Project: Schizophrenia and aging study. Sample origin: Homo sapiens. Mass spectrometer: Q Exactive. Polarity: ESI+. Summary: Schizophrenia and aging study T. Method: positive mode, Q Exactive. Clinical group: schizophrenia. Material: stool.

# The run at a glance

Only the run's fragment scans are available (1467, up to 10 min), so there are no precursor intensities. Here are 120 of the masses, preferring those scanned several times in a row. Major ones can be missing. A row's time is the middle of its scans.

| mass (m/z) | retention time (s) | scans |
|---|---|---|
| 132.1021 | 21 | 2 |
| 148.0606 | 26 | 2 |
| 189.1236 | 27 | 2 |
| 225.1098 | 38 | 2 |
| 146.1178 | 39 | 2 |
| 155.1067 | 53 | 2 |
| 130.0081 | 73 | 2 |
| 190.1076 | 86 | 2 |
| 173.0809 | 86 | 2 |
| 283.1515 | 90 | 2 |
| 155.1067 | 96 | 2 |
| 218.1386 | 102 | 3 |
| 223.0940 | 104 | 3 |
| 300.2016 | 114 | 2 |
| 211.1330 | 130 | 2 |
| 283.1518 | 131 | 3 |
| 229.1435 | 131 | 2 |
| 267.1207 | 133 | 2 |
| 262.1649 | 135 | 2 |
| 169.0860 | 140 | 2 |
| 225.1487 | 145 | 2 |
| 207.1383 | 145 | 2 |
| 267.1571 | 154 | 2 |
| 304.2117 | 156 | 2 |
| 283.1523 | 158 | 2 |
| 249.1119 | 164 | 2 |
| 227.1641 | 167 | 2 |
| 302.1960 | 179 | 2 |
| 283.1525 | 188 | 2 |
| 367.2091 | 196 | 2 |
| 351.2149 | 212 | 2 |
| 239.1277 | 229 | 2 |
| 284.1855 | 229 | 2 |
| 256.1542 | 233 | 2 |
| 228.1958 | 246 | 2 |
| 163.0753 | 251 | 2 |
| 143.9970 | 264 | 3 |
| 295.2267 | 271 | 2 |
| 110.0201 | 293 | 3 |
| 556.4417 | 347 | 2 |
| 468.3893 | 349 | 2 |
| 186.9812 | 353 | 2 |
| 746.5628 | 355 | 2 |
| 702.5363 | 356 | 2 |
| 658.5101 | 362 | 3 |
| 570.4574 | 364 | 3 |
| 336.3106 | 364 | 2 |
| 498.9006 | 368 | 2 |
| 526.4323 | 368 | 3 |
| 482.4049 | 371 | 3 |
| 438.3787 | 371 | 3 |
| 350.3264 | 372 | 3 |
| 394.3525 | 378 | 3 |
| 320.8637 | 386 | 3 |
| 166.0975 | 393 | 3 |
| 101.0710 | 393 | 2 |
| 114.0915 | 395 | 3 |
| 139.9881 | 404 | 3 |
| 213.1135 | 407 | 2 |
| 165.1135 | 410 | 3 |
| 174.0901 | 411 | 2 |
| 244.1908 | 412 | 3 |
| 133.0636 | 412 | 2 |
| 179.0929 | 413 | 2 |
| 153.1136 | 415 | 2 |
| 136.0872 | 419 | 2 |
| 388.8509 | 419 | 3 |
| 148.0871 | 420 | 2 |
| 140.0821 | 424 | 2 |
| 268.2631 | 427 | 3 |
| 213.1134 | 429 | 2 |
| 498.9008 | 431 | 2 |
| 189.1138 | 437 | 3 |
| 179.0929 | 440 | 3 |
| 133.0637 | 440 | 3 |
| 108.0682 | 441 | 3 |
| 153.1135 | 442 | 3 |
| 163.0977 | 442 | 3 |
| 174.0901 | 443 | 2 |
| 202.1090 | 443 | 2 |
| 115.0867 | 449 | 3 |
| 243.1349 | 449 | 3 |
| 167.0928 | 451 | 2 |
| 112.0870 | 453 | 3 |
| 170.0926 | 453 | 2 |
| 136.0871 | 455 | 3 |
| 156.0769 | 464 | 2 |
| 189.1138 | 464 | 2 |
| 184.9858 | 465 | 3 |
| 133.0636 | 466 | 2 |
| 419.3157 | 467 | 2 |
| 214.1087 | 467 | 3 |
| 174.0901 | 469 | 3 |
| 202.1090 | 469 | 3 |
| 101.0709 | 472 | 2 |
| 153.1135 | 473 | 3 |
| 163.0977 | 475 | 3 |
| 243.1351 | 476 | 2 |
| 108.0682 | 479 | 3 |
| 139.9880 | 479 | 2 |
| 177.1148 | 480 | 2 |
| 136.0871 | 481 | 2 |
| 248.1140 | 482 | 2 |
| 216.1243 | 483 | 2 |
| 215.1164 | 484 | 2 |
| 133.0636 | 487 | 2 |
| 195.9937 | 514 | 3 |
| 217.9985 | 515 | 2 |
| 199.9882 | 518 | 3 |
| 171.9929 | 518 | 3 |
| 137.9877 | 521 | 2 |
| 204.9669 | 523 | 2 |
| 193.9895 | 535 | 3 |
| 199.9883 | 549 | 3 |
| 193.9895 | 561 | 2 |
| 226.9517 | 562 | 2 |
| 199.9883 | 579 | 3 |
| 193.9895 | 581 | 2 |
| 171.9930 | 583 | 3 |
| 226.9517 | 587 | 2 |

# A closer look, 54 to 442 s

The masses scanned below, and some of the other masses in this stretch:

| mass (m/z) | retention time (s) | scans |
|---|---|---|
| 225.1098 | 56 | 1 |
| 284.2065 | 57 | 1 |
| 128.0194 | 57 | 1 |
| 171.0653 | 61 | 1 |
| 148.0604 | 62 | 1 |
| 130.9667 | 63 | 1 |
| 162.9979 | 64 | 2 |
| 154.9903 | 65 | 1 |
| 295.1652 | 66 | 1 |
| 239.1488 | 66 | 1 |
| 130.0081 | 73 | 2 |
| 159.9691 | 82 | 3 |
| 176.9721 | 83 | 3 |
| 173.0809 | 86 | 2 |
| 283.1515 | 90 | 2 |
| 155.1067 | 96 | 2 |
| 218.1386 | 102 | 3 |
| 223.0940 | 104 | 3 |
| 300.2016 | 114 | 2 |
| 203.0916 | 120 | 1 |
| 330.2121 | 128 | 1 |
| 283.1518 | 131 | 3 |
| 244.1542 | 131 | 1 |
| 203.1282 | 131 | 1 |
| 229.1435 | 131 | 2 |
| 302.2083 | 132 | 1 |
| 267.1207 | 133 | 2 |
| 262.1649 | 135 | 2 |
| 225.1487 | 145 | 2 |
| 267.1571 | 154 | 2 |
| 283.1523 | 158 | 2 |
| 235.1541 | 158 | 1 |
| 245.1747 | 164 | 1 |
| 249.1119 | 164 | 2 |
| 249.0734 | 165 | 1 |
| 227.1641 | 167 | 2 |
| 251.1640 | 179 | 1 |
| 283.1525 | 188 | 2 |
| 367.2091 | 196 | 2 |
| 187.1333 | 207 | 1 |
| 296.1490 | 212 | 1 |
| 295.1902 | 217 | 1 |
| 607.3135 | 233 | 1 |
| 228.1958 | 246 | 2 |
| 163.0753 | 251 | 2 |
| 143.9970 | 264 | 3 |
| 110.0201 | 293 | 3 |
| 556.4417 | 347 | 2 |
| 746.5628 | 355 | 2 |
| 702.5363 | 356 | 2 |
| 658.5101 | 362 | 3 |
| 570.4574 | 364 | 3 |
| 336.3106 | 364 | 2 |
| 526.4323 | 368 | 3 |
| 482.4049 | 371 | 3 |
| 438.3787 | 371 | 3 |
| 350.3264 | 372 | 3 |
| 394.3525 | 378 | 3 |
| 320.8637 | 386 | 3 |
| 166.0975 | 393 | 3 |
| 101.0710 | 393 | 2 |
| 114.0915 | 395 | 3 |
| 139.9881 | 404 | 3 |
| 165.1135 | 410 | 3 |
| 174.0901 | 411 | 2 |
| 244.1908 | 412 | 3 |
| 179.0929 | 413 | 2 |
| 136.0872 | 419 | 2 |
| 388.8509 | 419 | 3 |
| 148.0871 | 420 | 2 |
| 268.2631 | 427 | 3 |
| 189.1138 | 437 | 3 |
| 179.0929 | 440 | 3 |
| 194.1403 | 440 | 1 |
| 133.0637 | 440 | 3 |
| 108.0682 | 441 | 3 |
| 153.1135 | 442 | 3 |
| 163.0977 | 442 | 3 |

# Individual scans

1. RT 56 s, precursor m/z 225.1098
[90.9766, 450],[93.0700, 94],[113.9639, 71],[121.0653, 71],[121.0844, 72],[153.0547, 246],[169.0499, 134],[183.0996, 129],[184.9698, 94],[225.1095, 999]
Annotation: Precursor loses C2H2O to 183.0996. Small ions: 153.0547 C8H9O3+.

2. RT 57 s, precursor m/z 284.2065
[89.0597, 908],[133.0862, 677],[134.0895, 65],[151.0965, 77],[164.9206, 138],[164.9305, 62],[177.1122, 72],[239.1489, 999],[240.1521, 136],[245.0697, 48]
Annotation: Tentatively 3,6,9,12,15-Pentaoxaheptadecan-1-ol, CCOCCOCCOCCOCCOCCO (C12H26O6, [M+NH4]+). Estimated probability 0.54.
Ranked candidates for C12H26O6 [M+NH4]+: 3,6,9,12,15-Pentaoxaheptadecan-1-ol, CCOCCOCCOCCOCCOCCO: 0.54; other: 0.46
Peak formulas, by exact mass: 89.0597 = C4H9O2+; 133.0862 = C6H13O3+; 151.0965 = C6H15O4+; 239.1489 = C10H23O6+ (loss of C2H7N)

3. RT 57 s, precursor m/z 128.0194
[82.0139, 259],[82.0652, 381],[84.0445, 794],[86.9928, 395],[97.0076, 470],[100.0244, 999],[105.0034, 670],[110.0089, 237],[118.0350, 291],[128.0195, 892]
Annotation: Likely magnesium adduct ion: MgC3H6NO3+. Estimated probability 0.79.

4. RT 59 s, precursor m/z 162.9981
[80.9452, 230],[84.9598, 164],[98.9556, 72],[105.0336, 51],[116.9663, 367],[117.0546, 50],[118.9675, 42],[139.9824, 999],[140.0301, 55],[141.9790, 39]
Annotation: Reads as inorganic or metal-containing ion. Estimated probability 0.80.

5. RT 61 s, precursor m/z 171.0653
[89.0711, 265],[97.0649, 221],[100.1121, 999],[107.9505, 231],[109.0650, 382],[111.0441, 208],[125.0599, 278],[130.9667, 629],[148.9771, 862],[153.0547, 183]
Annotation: Ion C8H11O4+, likely [M+H]+ of C8H10O4; structure open. Some main peaks are unassigned, so the spectrum may be mixed.

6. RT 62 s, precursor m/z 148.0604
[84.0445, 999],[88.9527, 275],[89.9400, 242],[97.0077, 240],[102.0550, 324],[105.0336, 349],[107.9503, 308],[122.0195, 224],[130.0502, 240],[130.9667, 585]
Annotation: glutamic acid, NC(CCC(=O)O)C(=O)O; C5H9NO4, [M+H]+. No standard was run. Some main peaks are unassigned, so the spectrum may be mixed.

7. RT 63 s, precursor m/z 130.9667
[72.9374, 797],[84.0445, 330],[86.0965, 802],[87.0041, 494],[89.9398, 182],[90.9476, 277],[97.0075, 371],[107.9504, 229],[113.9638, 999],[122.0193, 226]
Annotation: Likely iron adduct ion: FeC2H5NO2+. Estimated probability 0.97.

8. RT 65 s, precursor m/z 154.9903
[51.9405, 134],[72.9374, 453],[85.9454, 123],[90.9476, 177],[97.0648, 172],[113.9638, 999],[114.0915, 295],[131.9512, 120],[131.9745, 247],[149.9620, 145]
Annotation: Likely iron adduct ion: FeC4H7N2O+. Estimated probability 0.96.

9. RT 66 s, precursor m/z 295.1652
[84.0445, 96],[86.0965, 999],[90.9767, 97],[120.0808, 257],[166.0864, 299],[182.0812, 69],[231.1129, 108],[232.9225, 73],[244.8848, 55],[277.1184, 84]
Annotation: Tentatively H-Leu-Tyr-OH, CC(C)CC(N)C(=O)NC(Cc1ccc(O)cc1)C(=O)O or a related isomer (C15H22N2O4, [M+H]+). Estimated probability 0.53. Class: Carboxylic acids and derivatives.
Peak formulas, by exact mass: 84.0445 = C4H6NO+; 86.0965 = C5H12N+; 120.0808 = C8H10N+; 166.0864 = C9H12NO2+; 182.0812 = C9H12NO3+; 231.1129 = C13H15N2O2+

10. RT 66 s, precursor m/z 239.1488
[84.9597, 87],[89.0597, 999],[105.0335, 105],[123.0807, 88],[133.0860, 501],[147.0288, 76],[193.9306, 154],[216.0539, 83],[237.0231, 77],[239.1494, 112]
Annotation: Tentatively pentaethylene glycol, OCCOCCOCCOCCOCCO (C10H22O6, [M+H]+). Estimated probability 0.57.
Ranked candidates for C10H22O6 [M+H]+: pentaethylene glycol, OCCOCCOCCOCCOCCO: 0.57; other: 0.43
Peak formulas, by exact mass: 89.0597 = C4H9O2+; 105.0335 = C7H5O+; 123.0807 = C8H11O+; 133.0860 = C6H13O3+; 239.1494 = C10H23O6+ (precursor)

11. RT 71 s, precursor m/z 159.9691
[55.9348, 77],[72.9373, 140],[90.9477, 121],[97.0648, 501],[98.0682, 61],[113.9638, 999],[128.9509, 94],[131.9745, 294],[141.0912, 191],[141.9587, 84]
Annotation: Reads as inorganic or metal-containing ion. Estimated probability 0.80.

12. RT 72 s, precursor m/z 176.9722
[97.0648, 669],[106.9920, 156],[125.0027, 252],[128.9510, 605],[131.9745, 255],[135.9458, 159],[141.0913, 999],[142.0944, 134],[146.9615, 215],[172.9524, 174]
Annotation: Reads as inorganic or metal-containing ion. Estimated probability 0.80.

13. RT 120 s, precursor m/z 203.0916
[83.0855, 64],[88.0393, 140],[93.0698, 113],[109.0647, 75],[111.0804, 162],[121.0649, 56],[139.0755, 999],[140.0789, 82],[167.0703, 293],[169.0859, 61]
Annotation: Composition C9H15O5+; not identified further. Estimated probability 0.99.
Peak formulas, by exact mass: 83.0855 = C6H11+; 93.0698 = C7H9+; 109.0647 = C7H9O+ (loss of C2H6O4); 111.0804 = C7H11O+ (loss of C2H4O4); 121.0649 = C8H9O+; 139.0755 = C8H11O2+ (loss of CH2O2 + H2O); 167.0703 = C9H11O3+ (loss of 2 H2O)

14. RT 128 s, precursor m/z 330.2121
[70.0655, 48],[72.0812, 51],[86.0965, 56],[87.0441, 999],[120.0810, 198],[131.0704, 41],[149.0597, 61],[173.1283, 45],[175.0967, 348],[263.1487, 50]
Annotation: Composition C13H32NO8+; not identified further. This ion alone may not settle the call. Estimated probability 0.95.
Peak formulas, by exact mass: 70.0655 = C4H8N+; 72.0812 = C4H10N+; 86.0965 = C5H12N+; 87.0441 = C4H7O2+; 120.0810 = C8H10N+; 131.0704 = C6H11O3+; 149.0597 = C9H9O2+; 175.0967 = C8H15O4+; 263.1487 = C12H23O6+

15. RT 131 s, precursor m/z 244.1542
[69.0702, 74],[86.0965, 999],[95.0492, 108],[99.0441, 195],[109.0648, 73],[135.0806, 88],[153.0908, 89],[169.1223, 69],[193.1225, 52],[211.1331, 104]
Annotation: Composition C12H22NO4+; not identified further. Estimated probability 0.98.
Peak formulas, by exact mass: 69.0702 = C5H9+; 86.0965 = C5H12N+; 95.0492 = C6H7O+; 99.0441 = C5H7O2+; 109.0648 = C7H9O+; 135.0806 = C9H11O+; 153.0908 = C9H13O2+ (loss of C3H9NO2); 169.1223 = C10H17O2+ (loss of C2H5NO2)

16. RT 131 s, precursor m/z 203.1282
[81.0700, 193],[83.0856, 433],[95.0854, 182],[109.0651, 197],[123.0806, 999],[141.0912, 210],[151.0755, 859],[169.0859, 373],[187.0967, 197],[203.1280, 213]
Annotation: Composition C10H19O4+; not identified further. Estimated probability 0.98.
Peak formulas, by exact mass: 81.0700 = C6H9+; 83.0856 = C6H11+; 95.0854 = C7H11+; 109.0651 = C7H9O+; 123.0806 = C8H11O+; 141.0912 = C8H13O2+ (loss of C2H6O2); 151.0755 = C9H11O2+; 169.0859 = C9H13O3+; 187.0967 = C9H15O4+ (loss of CH4); 203.1280 = C10H19O4+ (precursor)

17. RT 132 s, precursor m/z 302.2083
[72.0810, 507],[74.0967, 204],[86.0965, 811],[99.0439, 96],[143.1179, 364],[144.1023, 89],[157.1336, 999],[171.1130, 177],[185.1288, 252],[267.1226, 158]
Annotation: Ion C14H28N3O4+, likely [M+H]+ of C14H27N3O4; structure open. Estimated probability 0.91.
Peak formulas, by exact mass: 72.0810 = C4H10N+; 74.0967 = C4H12N+; 86.0965 = C5H12N+; 99.0439 = C5H7O2+; 143.1179 = C7H15N2O+; 144.1023 = C7H14NO2+; 157.1336 = C8H17N2O+; 171.1130 = C8H15N2O2+; 185.1288 = C9H17N2O2+

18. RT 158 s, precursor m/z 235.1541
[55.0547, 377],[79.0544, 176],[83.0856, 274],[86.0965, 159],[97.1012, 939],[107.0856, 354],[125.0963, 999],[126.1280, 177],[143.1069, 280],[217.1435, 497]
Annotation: Best formula C11H22O5 as [M+H]+; not identified further.
Peak formulas, by exact mass: 55.0547 = C4H7+; 79.0544 = C6H7+; 83.0856 = C6H11+; 97.1012 = C7H13+; 107.0856 = C8H11+; 125.0963 = C8H13O+; 143.1069 = C8H15O2+ (loss of C3H8O3); 217.1435 = C11H21O4+ (loss of H2O)

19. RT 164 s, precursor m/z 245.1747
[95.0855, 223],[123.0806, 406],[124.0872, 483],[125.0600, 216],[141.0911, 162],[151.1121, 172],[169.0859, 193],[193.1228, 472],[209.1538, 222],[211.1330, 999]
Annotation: Ion C13H25O4+, likely [M+H]+ of C13H24O4; structure open. Estimated probability 0.91.
Peak formulas, by exact mass: 95.0855 = C7H11+; 123.0806 = C8H11O+; 125.0600 = C7H9O2+; 141.0911 = C8H13O2+; 151.1121 = C10H15O+; 193.1228 = C12H17O2+; 209.1538 = C13H21O2+ (loss of 2 H2O); 211.1330 = C12H19O3+

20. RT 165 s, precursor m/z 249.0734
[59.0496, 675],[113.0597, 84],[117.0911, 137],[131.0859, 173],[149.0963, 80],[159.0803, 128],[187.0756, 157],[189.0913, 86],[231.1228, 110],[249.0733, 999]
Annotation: Ion C11H14NaO5+, likely [M+Na]+ of C11H14O5; structure open. This ion alone may not settle the call. Estimated probability 0.93.
Peak formulas, by exact mass: 59.0496 = C3H7O+; 113.0597 = C6H9O2+; 131.0859 = C10H11+; 249.0733 = C11H14NaO5+ (precursor)

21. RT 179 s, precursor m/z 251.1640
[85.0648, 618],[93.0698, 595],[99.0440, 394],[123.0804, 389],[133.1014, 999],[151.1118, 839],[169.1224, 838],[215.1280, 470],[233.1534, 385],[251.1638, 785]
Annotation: Composition C15H23O3+; not identified further. Estimated probability 1.00.
Peak formulas, by exact mass: 85.0648 = C5H9O+; 93.0698 = C7H9+; 99.0440 = C5H7O2+; 123.0804 = C8H11O+; 133.1014 = C10H13+; 151.1118 = C10H15O+; 169.1224 = C10H17O2+ (loss of C5H6O); 233.1534 = C15H21O2+ (loss of H2O); 251.1638 = C15H23O3+ (precursor)

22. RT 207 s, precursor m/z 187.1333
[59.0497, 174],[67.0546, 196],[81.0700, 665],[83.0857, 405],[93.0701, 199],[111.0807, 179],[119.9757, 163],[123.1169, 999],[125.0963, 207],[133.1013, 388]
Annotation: Ion C10H19O3+, likely [M+H]+ of C10H18O3; structure open. Estimated probability 0.91.
Peak formulas, by exact mass: 59.0497 = C3H7O+; 67.0546 = C5H7+; 81.0700 = C6H9+; 83.0857 = C6H11+; 93.0701 = C7H9+; 111.0807 = C7H11O+ (loss of C3H8O2); 123.1169 = C9H15+ (loss of CH2O2 + H2O); 125.0963 = C8H13O+ (loss of C2H6O2); 133.1013 = C10H13+ (loss of 3 H2O)

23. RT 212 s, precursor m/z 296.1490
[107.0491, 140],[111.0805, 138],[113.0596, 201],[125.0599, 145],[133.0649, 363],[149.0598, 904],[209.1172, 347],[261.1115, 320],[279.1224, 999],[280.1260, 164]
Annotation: Ion C15H22NO5+, likely [M+NH4]+ of C15H18O5; structure open. Estimated probability 0.97.
Peak formulas, by exact mass: 107.0491 = C7H7O+; 111.0805 = C7H11O+; 113.0596 = C6H9O2+; 125.0599 = C7H9O2+; 133.0649 = C9H9O+; 149.0598 = C9H9O2+; 209.1172 = C12H17O3+ (loss of C3H5NO2); 261.1115 = C15H17O4+ (loss of H2O + NH3); 279.1224 = C15H19O5+ (loss of NH3)

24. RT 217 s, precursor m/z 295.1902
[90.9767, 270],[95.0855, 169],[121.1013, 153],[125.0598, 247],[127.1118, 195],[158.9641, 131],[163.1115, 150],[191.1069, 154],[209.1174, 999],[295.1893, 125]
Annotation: Composition C17H27O4+; not identified further. Estimated probability 0.99.
Peak formulas, by exact mass: 95.0855 = C7H11+; 121.1013 = C9H13+; 125.0598 = C7H9O2+; 127.1118 = C8H15O+; 163.1115 = C11H15O+; 191.1069 = C12H15O2+; 209.1174 = C12H17O3+ (loss of C5H10O); 295.1893 = C17H27O4+ (precursor)

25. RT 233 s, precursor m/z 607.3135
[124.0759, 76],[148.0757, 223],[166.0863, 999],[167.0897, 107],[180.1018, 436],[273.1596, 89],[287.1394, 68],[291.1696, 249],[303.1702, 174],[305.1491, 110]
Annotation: Ion C33H43N4O7+, likely [M+H]+ of C33H42N4O7; structure open. Estimated probability 0.94.
Peak formulas, by exact mass: 124.0759 = C7H10NO+; 148.0757 = C9H10NO+; 166.0863 = C9H12NO2+; 180.1018 = C10H14NO2+; 273.1596 = C16H21N2O2+; 287.1394 = C16H19N2O3+; 291.1696 = C16H23N2O3+; 303.1702 = C17H23N2O3+; 305.1491 = C16H21N2O4+

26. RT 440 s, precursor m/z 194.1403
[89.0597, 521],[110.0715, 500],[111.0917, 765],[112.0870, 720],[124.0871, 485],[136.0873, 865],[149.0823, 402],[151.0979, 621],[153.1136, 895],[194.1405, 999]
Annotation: Composition C9H16N5+; not identified further. Estimated probability 0.99.
Peak formulas, by exact mass: 110.0715 = C5H8N3+ (loss of C4H8N2); 111.0917 = C6H11N2+ (loss of C3H5N3); 112.0870 = C5H10N3+ (loss of C4H6N2); 124.0871 = C6H10N3+ (loss of C3H6N2); 136.0873 = C7H10N3+ (loss of C2H6N2); 149.0823 = C7H9N4+ (loss of C2H7N); 151.0979 = C7H11N4+ (loss of C2H5N); 153.1136 = C7H13N4+ (loss of C2H3N); 194.1405 = C9H16N5+ (precursor)

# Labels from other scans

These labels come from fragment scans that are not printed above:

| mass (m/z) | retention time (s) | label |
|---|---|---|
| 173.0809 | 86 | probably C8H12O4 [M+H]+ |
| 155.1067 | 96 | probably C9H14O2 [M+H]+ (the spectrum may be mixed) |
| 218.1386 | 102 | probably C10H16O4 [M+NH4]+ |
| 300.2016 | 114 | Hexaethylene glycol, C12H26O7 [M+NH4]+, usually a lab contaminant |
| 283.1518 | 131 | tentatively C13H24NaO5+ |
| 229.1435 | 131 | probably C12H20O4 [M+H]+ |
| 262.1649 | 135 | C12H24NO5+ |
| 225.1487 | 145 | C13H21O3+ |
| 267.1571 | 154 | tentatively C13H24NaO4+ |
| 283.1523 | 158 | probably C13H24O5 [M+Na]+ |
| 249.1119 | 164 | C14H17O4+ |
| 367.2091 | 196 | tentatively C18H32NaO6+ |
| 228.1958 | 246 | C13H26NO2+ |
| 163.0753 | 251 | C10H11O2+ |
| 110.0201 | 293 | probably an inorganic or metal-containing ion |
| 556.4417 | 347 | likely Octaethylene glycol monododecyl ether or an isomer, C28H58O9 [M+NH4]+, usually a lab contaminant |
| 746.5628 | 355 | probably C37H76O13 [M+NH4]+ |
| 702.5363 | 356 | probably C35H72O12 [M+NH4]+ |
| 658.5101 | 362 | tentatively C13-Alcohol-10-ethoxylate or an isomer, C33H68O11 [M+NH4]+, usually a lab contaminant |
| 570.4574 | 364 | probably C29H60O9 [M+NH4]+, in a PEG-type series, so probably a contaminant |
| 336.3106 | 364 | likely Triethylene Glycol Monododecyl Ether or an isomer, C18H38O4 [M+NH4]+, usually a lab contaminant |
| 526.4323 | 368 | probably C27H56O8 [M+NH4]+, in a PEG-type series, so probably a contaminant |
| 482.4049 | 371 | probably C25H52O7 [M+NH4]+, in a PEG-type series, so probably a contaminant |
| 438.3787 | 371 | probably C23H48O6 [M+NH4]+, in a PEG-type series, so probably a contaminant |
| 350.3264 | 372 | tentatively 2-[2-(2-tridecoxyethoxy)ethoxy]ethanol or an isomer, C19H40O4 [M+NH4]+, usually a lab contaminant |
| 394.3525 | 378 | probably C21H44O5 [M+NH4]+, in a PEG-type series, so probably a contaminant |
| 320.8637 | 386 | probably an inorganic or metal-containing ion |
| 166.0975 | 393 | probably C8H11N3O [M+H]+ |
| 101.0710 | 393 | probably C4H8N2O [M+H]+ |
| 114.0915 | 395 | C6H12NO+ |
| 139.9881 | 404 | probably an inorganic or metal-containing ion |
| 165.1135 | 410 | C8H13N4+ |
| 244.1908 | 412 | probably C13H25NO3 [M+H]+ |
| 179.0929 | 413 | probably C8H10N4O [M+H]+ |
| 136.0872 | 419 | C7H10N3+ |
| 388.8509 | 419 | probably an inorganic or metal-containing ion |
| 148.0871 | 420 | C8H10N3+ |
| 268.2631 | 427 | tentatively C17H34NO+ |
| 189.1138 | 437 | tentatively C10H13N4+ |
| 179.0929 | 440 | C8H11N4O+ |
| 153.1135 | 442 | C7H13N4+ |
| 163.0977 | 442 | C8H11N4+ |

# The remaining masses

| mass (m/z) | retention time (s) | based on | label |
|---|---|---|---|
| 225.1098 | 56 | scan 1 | unknown |
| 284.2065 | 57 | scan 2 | tentatively 3,6,9,12,15-Pentaoxaheptadecan-1-ol, C12H26O6 [M+NH4]+, usually a lab contaminant |
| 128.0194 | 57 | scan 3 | probably a magnesium adduct ion |
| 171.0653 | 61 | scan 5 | probably C8H10O4 [M+H]+ (the spectrum may be mixed) |
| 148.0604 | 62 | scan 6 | likely glutamic acid, C5H9NO4 [M+H]+ (the spectrum may be mixed) |
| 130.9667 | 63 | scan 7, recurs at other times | probably an iron adduct ion (perhaps background, or a peak's tail) |
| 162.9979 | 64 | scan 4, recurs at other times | probably an inorganic or metal-containing ion (perhaps background, or a peak's tail) |
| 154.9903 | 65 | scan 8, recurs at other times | probably an iron adduct ion (perhaps background, or a peak's tail) |
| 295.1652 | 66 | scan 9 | tentatively H-Leu-Tyr-OH or an isomer, C15H22N2O4 [M+H]+ |
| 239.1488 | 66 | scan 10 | tentatively pentaethylene glycol, C10H22O6 [M+H]+, usually a lab contaminant |
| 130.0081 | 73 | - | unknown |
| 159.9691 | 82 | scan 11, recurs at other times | probably an inorganic or metal-containing ion (perhaps background, or a peak's tail) |
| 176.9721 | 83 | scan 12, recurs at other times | probably an inorganic or metal-containing ion (perhaps background, or a peak's tail) |
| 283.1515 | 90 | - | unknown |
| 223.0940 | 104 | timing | probably [M+Na]+ of the molecule that gives 218.1386 (C10H16O4) |
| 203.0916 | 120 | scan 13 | C9H15O5+ |
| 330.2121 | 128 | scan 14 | probably C13H32NO8+ |
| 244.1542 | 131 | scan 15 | C12H22NO4+ |
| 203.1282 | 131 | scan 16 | C10H19O4+ |
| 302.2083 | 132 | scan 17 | probably C14H27N3O4 [M+H]+ |
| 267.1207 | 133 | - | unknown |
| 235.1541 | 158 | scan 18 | probably C11H22O5 [M+H]+ |
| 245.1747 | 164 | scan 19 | probably C13H24O4 [M+H]+ |
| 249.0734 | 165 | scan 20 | probably C11H14O5 [M+Na]+ |
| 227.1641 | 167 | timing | probably [M+H-H2O]+ of the molecule that gives 245.1747 (C13H24O4) |
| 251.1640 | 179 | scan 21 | C15H23O3+ |
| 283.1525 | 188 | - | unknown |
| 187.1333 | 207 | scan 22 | probably C10H18O3 [M+H]+ |
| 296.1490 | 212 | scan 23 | probably C15H18O5 [M+NH4]+ |
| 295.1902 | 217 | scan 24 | C17H27O4+ |
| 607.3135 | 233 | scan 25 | probably C33H42N4O7 [M+H]+ |
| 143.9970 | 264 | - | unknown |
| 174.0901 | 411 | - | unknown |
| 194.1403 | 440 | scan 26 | C9H16N5+ |
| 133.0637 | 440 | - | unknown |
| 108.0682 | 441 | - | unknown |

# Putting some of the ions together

- At 102 s, 2 masses probably come from one molecule, C10H16O4: 218.1386 [M+NH4]+ and 223.0940 [M+Na]+.
- At 164 s, 2 masses probably come from one molecule, C13H24O4: 245.1747 [M+H]+ and 227.1641 [M+H-H2O]+.